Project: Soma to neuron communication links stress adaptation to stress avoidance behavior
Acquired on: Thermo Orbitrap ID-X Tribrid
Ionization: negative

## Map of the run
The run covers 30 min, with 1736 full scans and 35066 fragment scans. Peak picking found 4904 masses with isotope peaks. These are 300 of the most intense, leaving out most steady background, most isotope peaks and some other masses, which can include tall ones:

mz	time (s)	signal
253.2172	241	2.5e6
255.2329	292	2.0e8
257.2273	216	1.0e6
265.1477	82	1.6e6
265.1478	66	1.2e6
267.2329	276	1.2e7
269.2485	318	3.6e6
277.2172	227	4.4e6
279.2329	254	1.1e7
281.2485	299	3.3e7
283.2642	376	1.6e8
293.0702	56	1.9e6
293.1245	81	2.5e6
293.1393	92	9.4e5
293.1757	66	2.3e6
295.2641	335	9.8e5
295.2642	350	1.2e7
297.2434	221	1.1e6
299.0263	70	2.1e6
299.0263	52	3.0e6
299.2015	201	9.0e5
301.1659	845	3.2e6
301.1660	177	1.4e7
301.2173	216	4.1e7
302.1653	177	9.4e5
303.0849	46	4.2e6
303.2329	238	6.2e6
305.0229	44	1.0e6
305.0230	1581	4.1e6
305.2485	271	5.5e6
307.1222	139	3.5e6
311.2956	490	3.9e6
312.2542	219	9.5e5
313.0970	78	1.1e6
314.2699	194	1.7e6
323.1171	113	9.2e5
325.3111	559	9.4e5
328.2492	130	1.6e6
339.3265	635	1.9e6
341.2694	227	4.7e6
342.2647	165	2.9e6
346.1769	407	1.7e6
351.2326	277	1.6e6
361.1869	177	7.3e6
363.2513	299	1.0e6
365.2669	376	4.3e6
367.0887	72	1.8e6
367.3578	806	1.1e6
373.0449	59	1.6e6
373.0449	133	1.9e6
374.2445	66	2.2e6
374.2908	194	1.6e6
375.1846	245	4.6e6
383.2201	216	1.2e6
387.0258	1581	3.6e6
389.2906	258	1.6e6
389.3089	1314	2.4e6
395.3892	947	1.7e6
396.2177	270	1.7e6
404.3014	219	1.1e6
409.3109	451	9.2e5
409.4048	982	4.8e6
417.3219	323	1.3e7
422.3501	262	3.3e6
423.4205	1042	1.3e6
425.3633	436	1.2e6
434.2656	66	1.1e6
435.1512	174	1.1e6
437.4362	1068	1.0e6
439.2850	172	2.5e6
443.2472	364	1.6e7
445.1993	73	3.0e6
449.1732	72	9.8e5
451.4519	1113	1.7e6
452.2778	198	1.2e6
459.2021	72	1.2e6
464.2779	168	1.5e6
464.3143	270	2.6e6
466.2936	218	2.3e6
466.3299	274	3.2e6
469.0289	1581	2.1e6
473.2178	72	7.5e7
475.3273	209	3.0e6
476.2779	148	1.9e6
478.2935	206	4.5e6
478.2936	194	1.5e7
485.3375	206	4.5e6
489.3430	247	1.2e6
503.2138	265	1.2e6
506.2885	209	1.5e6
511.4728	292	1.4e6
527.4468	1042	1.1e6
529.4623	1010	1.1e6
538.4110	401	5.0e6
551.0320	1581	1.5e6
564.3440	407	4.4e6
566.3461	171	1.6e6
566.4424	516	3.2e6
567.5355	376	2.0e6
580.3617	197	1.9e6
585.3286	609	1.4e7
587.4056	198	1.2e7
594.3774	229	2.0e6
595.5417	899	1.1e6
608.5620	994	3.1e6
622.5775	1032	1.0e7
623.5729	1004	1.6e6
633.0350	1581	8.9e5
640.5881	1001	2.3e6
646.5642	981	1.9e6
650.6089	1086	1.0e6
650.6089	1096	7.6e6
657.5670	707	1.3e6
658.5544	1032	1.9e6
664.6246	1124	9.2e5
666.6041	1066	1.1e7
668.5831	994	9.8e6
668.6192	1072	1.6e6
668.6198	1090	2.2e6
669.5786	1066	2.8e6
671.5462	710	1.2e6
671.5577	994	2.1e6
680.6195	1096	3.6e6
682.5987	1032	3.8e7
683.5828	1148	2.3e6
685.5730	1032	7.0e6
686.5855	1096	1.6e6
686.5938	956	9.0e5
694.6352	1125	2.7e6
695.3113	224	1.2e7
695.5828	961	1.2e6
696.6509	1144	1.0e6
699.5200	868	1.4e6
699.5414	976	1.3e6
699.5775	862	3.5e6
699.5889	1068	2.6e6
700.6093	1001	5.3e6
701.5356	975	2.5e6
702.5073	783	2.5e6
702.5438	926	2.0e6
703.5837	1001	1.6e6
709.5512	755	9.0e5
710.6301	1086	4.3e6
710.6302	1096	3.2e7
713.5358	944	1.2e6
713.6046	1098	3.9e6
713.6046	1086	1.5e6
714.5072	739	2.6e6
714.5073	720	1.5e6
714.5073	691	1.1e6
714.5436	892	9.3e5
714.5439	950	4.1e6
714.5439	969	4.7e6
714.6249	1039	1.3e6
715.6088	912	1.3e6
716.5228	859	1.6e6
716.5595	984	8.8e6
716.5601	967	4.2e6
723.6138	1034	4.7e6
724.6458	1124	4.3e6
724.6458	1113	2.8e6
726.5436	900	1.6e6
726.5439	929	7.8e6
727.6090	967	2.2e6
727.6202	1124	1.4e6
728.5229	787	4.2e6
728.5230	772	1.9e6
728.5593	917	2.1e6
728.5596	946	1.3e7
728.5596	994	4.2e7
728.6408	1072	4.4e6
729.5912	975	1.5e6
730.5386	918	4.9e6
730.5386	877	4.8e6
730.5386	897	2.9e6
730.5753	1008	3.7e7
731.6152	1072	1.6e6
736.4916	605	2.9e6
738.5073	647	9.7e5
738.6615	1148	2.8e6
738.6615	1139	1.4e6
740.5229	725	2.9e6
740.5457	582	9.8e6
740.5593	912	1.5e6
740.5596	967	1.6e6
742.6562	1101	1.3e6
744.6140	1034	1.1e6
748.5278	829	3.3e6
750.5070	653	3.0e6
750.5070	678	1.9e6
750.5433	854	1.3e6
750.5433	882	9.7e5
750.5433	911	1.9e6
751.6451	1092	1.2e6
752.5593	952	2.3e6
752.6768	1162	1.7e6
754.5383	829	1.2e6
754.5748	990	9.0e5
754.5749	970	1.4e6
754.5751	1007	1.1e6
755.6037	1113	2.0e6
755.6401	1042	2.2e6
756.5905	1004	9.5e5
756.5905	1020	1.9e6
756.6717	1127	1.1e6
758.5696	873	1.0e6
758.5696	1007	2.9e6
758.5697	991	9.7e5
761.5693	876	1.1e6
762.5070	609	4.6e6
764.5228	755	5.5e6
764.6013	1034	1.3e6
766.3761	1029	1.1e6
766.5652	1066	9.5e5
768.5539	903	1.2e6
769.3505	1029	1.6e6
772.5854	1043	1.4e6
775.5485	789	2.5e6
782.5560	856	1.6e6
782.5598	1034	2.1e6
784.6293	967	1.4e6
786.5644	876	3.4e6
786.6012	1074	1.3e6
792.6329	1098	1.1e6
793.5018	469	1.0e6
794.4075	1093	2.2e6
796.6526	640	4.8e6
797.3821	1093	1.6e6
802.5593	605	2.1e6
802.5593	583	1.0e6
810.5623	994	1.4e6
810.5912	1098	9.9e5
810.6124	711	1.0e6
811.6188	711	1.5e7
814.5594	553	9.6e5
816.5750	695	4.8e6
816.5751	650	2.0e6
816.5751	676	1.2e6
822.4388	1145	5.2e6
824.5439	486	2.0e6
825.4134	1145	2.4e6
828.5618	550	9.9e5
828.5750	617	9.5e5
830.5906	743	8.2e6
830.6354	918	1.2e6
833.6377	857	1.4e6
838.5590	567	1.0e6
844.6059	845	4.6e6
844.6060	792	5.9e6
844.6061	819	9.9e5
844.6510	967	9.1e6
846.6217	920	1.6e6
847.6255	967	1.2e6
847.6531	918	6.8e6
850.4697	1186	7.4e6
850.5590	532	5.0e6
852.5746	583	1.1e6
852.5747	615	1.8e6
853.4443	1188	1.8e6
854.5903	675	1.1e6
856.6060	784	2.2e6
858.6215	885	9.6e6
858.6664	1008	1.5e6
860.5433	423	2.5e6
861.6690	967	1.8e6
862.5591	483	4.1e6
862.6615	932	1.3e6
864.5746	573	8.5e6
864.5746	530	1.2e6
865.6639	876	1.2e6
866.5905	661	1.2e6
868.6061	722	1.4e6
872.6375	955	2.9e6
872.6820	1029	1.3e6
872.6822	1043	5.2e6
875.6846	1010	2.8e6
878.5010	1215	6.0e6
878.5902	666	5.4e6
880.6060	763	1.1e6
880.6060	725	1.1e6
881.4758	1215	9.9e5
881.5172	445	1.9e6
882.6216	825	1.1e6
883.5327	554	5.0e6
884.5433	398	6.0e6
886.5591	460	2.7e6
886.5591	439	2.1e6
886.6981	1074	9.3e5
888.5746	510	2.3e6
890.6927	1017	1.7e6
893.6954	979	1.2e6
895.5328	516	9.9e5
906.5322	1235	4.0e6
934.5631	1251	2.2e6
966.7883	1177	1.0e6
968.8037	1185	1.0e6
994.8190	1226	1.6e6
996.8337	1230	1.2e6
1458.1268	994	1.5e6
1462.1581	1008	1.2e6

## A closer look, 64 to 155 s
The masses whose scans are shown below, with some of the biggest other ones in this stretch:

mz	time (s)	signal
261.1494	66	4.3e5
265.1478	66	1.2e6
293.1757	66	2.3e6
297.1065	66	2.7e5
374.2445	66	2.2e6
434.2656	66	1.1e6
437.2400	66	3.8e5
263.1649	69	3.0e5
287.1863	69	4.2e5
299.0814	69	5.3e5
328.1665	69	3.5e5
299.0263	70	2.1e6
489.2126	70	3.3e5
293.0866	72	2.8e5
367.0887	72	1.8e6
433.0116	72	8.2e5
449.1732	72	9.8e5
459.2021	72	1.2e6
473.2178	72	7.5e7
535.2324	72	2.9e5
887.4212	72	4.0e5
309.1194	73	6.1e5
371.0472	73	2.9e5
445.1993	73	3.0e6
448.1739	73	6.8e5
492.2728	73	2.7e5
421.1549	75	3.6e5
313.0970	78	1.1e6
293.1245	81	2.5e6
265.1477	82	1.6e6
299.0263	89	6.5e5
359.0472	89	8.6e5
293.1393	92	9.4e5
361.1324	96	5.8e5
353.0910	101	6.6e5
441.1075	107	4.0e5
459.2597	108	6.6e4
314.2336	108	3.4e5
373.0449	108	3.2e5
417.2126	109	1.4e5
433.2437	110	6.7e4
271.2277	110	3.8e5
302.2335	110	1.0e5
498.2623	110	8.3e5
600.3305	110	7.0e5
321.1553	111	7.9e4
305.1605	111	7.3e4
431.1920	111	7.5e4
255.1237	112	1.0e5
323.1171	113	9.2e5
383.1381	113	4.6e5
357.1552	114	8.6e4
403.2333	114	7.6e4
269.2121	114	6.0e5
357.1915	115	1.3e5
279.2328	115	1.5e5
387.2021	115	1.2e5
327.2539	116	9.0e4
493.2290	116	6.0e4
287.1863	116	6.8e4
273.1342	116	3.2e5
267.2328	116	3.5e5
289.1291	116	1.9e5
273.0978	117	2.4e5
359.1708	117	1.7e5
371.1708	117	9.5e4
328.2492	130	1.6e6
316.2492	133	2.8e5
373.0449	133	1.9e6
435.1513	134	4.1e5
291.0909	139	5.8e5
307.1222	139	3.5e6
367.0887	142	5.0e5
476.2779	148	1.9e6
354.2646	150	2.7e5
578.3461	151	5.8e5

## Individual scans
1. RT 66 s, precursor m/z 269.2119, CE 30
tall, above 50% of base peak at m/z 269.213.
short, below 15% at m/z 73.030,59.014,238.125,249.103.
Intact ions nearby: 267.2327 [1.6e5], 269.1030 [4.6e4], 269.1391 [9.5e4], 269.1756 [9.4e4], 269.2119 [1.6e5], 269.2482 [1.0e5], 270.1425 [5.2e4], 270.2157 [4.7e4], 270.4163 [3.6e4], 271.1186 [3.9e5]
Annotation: The ion is C16H29O3-.
Peak formulas, by exact mass: 269.213: C16H29O3- precursor | 73.030: C3H5O2- (C13H24O lost) | 59.014: C2H3O2-

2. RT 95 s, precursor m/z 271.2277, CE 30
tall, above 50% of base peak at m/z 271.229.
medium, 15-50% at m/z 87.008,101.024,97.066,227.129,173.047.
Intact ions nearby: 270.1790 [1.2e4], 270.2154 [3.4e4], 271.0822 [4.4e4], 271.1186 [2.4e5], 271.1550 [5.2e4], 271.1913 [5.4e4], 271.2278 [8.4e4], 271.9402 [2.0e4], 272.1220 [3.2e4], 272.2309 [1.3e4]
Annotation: The ion is C16H31O3-.
Peak formulas, by exact mass: 271.229: C16H31O3- precursor | 101.024: C4H5O3- (C12H26 lost) | 97.066: C6H9O- (C10H22O2 lost) | 87.008: C3H3O3- (C13H28 lost)

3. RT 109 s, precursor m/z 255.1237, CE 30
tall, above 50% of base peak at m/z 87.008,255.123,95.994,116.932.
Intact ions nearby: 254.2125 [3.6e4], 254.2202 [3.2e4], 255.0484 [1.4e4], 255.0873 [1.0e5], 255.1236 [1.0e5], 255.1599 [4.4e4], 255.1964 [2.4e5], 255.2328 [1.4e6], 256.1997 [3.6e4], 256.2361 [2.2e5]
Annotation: Ion formula probably C13H19O5-. The spectrum may be mixed.

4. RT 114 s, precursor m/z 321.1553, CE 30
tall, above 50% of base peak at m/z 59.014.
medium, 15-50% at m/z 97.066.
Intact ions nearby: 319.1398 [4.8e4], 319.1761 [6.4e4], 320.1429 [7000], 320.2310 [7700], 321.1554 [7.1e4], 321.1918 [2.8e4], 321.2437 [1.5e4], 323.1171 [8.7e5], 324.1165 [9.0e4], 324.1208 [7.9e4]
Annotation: Ion formula probably C14H25O8-. This scan alone may not settle the call.
Peak formulas, by exact mass: 97.066: C6H9O- | 59.014: C2H3O2-

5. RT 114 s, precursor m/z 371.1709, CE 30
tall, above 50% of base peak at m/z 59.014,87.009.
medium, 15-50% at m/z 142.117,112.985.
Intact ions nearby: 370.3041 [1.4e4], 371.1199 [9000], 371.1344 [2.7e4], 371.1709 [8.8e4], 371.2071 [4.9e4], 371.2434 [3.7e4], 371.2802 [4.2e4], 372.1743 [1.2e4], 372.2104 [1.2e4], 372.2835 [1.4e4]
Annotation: Ion formula probably C18H27O8-. The spectrum may be mixed.
Peak formulas, by exact mass: 87.009: C3H3O3- | 59.014: C2H3O2-

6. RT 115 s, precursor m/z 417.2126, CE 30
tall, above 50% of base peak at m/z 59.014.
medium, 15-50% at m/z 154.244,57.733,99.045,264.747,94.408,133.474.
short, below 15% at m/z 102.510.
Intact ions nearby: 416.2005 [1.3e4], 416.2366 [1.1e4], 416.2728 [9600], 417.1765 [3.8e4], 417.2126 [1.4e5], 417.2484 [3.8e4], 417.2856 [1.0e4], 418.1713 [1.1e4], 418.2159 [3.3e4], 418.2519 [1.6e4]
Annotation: The ion is C20H33O9-.
Peak formulas, by exact mass: 99.045: C5H7O2- | 59.014: C2H3O2-

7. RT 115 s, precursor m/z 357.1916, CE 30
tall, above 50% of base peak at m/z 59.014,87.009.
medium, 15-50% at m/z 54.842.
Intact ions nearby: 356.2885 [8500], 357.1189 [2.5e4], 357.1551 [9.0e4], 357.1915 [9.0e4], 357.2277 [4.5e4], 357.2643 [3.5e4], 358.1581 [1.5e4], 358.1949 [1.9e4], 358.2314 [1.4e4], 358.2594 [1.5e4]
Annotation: The ion is C18H29O7-. The spectrum may be mixed.
Peak formulas, by exact mass: 87.009: C3H3O3- | 59.014: C2H3O2-

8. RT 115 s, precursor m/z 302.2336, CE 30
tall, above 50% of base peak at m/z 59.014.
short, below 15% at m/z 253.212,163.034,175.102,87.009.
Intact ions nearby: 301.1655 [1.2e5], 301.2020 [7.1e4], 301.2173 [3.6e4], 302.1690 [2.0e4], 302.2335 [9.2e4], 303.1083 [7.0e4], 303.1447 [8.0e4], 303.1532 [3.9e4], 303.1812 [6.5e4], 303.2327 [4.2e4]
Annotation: The ion is C16H32NO4-. This scan alone may not settle the call.
Peak formulas, by exact mass: 87.009: C3H3O3- | 59.014: C2H3O2-

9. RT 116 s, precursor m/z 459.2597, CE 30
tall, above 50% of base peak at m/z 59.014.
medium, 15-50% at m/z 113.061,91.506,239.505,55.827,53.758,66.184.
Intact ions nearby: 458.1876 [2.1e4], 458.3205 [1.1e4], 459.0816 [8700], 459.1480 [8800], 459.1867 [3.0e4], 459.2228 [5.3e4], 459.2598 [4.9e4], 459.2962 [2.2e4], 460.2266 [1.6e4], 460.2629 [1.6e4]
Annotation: Ion formula probably C23H39O9-. The spectrum may be mixed.

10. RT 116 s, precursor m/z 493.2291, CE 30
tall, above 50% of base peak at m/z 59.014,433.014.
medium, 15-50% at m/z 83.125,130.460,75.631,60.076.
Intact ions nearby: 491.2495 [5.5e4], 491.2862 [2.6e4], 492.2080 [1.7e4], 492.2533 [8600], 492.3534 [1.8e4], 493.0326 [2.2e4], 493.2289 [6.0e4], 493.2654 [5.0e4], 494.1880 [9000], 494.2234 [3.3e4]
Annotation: Ion formula probably C22H37O12-. Another ion of the same compound would help confirm this. Some main peaks are unassigned, so the spectrum may be mixed. The spectrum may be mixed.

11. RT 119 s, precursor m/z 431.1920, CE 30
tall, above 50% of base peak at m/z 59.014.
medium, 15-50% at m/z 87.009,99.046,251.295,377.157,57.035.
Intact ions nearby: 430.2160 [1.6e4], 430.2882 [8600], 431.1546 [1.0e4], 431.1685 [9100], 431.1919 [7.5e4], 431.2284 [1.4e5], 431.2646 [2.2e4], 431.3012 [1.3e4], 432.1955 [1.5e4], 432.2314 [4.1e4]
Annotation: Ion formula probably C20H31O10-. The spectrum may be mixed.
Peak formulas, by exact mass: 99.046: C5H7O2- | 87.009: C3H3O3- | 59.014: C2H3O2- | 57.035: C3H5O-

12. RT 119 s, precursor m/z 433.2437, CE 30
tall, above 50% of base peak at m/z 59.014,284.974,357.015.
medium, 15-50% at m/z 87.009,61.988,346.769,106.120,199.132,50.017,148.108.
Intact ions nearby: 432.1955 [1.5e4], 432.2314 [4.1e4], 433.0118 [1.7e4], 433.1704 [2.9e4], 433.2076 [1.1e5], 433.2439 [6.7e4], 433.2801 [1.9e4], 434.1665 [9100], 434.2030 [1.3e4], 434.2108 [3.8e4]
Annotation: Ion formula probably C21H37O9-. This scan alone may not settle the call. Some main peaks are unassigned, so the spectrum may be mixed. The spectrum may be mixed.

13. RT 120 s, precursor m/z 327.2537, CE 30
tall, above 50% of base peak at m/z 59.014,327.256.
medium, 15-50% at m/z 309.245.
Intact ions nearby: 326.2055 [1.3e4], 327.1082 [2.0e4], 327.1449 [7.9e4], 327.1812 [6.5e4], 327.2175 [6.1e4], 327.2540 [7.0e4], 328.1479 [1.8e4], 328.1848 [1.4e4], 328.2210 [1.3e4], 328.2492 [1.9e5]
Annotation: The ion is C19H35O4-.
Peak formulas, by exact mass: 327.256: C19H35O4- precursor | 59.014: C2H3O2-

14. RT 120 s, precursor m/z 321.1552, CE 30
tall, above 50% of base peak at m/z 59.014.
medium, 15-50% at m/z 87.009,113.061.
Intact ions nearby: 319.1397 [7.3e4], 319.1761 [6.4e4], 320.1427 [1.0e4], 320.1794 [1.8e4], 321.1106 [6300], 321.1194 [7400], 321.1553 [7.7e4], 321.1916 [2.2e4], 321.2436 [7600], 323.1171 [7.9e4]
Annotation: The ion is C14H25O8-. This scan alone may not settle the call.
Peak formulas, by exact mass: 113.061: C6H9O2- | 87.009: C3H3O3- | 59.014: C2H3O2-

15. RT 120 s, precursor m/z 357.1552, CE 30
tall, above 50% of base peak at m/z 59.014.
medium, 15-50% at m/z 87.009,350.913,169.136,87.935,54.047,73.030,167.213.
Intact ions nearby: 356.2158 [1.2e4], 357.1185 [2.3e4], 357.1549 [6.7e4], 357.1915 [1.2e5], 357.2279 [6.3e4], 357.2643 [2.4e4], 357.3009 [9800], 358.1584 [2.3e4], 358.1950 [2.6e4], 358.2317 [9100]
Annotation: Ion formula probably C17H25O8-. The spectrum may be mixed.
Peak formulas, by exact mass: 87.009: C3H3O3- | 73.030: C3H5O2- | 59.014: C2H3O2-

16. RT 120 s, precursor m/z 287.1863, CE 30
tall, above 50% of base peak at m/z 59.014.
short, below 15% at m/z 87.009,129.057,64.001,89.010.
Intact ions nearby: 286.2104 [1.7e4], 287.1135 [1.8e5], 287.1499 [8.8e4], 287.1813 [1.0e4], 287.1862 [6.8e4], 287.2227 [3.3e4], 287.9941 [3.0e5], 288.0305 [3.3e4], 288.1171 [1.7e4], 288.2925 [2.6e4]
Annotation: The ion is C15H27O5-.
Peak formulas, by exact mass: 87.009: C3H3O3- | 59.014: C2H3O2-

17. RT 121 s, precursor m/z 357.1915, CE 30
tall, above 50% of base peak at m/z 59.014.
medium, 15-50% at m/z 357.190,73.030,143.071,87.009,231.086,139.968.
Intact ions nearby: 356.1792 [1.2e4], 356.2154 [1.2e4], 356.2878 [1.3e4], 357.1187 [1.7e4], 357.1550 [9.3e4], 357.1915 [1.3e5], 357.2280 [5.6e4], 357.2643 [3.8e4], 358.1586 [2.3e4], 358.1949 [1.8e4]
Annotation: The ion is C18H29O7-.
Peak formulas, by exact mass: 357.190: C18H29O7- precursor | 143.071: C7H11O3- | 87.009: C3H3O3- | 73.030: C3H5O2- | 59.014: C2H3O2-

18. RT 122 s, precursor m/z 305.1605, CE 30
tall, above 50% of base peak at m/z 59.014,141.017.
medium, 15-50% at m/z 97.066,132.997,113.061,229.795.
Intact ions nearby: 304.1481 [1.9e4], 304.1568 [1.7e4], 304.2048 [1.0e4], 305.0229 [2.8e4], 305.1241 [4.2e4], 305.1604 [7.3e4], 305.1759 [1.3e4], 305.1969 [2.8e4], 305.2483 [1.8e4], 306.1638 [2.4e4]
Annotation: Ion formula probably C14H25O7-. This scan alone may not settle the call. The spectrum may be mixed.
Peak formulas, by exact mass: 113.061: C6H9O2- (C8H16O5 lost) | 97.066: C6H9O- | 59.014: C2H3O2-

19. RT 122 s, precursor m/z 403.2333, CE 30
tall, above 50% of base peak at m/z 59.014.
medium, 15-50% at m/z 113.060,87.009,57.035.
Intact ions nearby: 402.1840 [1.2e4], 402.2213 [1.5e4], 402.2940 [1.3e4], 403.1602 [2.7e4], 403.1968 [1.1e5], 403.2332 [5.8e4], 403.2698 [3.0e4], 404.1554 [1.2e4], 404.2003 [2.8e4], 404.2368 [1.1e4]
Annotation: The ion is C20H35O8-.
Peak formulas, by exact mass: 113.060: C6H9O2- | 87.009: C3H3O3- | 59.014: C2H3O2- | 57.035: C3H5O-

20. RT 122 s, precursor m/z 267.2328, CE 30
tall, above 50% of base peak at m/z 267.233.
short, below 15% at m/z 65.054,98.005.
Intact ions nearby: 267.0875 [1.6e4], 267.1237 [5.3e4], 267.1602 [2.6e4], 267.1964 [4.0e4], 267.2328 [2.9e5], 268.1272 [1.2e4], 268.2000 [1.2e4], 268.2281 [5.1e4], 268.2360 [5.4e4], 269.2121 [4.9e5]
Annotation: The ion is C17H31O2-. This scan alone may not settle the call.

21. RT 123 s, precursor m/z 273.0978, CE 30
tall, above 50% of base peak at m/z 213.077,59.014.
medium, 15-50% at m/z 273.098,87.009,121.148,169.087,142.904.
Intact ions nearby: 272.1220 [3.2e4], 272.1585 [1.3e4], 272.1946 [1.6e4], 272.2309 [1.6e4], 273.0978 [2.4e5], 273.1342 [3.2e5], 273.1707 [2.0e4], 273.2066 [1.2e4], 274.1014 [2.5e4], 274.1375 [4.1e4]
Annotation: The ion is C12H17O7-.
Peak formulas, by exact mass: 273.098: C12H17O7- precursor | 213.077: C10H13O5- (C2H4O2 lost) | 169.087: C9H13O3- (C3H4O4 lost) | 87.009: C3H3O3- (C9H14O4 lost) | 59.014: C2H3O2-

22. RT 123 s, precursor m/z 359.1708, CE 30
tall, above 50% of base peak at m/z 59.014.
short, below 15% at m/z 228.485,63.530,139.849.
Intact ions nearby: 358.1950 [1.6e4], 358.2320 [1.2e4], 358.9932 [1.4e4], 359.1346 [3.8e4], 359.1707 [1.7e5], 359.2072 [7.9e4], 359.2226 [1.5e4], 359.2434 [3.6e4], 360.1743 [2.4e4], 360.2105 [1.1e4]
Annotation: The ion is C17H27O8-. This scan alone may not settle the call. The spectrum may be mixed.
Peak formulas, by exact mass: 59.014: C2H3O2-

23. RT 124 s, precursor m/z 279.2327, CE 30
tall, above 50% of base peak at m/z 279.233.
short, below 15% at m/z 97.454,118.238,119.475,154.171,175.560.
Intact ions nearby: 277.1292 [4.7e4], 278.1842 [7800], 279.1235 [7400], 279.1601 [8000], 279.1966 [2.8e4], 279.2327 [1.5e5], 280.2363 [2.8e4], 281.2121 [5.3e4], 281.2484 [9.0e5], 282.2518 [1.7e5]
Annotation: The ion is C18H31O2-. Another ion of the same compound would help confirm this.

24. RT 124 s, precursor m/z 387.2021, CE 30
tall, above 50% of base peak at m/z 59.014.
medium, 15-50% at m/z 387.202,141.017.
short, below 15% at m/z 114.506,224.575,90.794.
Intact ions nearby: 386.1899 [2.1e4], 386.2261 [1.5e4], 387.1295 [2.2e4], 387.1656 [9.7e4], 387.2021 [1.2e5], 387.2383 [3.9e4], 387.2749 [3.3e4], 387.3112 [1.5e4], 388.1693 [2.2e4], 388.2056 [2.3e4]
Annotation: Ion formula probably C19H31O8-. The spectrum may be mixed.
Peak formulas, by exact mass: 387.202: C19H31O8- precursor | 59.014: C2H3O2-

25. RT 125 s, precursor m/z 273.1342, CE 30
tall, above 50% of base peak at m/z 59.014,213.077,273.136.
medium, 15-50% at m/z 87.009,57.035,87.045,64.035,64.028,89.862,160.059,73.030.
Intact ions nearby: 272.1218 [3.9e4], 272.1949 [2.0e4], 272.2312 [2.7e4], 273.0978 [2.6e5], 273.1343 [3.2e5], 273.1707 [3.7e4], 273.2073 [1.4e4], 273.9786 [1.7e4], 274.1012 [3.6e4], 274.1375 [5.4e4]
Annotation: The ion is C13H21O6-.
Peak formulas, by exact mass: 273.136: C13H21O6- precursor | 213.077: C10H13O5- (C3H8O lost) | 87.045: C4H7O2- (C9H14O4 lost) | 87.009: C3H3O3- (C10H18O3 lost) | 73.030: C3H5O2- | 59.014: C2H3O2- | 57.035: C3H5O-

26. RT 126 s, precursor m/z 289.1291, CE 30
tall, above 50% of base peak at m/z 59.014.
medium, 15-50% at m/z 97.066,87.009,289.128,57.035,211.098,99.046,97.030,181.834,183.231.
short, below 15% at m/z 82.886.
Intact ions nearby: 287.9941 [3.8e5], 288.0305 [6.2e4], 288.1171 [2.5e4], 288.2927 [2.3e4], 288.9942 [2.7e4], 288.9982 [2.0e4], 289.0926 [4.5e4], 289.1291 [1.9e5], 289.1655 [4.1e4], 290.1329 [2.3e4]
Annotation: Ion formula probably C13H21O7-.
Peak formulas, by exact mass: 289.128: C13H21O7- precursor | 211.098: C11H15O4- (C2H6O3 lost) | 99.046: C5H7O2- (C8H14O5 lost) | 97.066: C6H9O- (C7H12O6 lost) | 97.030: C5H5O2- (C8H16O5 lost) | 87.009: C3H3O3- | 59.014: C2H3O2- | 57.035: C3H5O-

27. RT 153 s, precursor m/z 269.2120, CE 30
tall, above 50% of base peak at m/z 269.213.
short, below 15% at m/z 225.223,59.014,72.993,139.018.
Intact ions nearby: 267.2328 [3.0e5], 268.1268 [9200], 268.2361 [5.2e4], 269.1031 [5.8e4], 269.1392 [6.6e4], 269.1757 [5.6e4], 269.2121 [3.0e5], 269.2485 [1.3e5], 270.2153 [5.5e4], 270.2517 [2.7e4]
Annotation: The ion is C16H29O3-. The spectrum may be mixed.

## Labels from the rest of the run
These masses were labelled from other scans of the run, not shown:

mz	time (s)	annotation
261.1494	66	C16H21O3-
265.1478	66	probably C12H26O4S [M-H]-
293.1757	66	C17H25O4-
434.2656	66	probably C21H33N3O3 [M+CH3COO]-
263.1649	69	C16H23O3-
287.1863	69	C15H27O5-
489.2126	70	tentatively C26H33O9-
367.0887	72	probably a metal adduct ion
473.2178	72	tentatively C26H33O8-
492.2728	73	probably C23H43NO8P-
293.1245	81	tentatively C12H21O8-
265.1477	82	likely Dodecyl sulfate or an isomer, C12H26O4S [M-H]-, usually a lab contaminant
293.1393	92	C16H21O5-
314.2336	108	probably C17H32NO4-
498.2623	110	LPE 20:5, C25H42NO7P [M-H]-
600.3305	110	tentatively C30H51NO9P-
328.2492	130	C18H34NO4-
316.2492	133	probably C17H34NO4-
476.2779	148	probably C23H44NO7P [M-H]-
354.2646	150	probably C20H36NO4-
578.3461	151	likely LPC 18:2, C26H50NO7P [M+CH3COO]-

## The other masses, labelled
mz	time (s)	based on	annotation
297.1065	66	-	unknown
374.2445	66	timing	probably [M-H]- of the molecule that gives 434.2656 (C21H33N3O3)
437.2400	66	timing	probably [M+NO3]- of the molecule that gives 434.2656 (C21H33N3O3)
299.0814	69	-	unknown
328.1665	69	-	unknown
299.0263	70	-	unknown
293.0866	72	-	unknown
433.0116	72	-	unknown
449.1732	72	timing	probably [M+Cl]- of the molecule that gives 473.2178 (tentatively C24H30O6)
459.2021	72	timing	probably [M+HCOO]- of the molecule that gives 473.2178 (tentatively C24H30O6)
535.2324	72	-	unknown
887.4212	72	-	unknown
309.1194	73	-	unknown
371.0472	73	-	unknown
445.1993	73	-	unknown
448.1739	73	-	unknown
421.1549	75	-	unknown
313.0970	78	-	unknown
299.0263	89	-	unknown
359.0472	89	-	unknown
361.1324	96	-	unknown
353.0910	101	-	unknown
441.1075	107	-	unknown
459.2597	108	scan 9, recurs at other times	tentatively C23H39O9- (the spectrum may be mixed) (perhaps background, or a peak's tail)
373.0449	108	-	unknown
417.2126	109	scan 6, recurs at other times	C20H33O9- (perhaps background, or a peak's tail)
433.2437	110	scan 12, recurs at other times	tentatively C21H37O9- (the spectrum may be mixed) (perhaps background, or a peak's tail)
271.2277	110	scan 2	C16H31O3-
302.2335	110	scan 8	probably C16H32NO4-
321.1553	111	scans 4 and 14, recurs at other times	tentatively C14H25O8- (perhaps background, or a peak's tail)
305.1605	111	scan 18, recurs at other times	tentatively C14H25O7- (the spectrum may be mixed) (perhaps background, or a peak's tail)
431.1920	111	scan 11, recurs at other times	tentatively C20H31O10- (the spectrum may be mixed) (perhaps background, or a peak's tail)
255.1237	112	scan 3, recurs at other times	tentatively C13H19O5- (the spectrum may be mixed) (perhaps background, or a peak's tail)
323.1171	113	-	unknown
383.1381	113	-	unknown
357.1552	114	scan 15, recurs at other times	tentatively C17H25O8- (the spectrum may be mixed) (perhaps background, or a peak's tail)
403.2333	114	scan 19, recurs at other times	C20H35O8- (perhaps background, or a peak's tail)
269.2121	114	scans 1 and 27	C16H29O3-
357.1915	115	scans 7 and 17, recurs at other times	C18H29O7- (the spectrum may be mixed) (perhaps background, or a peak's tail)
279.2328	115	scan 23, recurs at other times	probably C18H31O2- (perhaps background, or a peak's tail)
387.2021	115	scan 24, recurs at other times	tentatively C19H31O8- (the spectrum may be mixed) (perhaps background, or a peak's tail)
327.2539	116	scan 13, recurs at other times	C19H35O4- (perhaps background, or a peak's tail)
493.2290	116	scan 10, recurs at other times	tentatively C22H37O12- (the spectrum may be mixed) (perhaps background, or a peak's tail)
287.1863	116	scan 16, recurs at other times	C15H27O5- (perhaps background, or a peak's tail)
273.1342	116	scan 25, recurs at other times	C13H21O6- (perhaps background, or a peak's tail)
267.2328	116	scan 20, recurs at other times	probably C17H31O2- (perhaps background, or a peak's tail)
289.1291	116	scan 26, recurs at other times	tentatively C13H21O7- (perhaps background, or a peak's tail)
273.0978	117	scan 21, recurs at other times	C12H17O7- (perhaps background, or a peak's tail)
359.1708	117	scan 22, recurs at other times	probably C17H27O8- (the spectrum may be mixed) (perhaps background, or a peak's tail)
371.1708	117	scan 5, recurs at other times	tentatively C18H27O8- (the spectrum may be mixed) (perhaps background, or a peak's tail)
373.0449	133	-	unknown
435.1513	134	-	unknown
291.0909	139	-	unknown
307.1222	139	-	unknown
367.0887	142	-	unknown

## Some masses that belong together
- At 66 s, 3 masses probably come from one molecule, C21H33N3O3: 434.2656 [M+CH3COO]-, 374.2445 [M-H]- and 437.2400 [M+NO3]-.
- At 72 s, 3 masses probably come from one molecule, C24H30O6: 473.2178 [M+CH3COO]-, 459.2021 [M+HCOO]- and 449.1732 [M+Cl]-.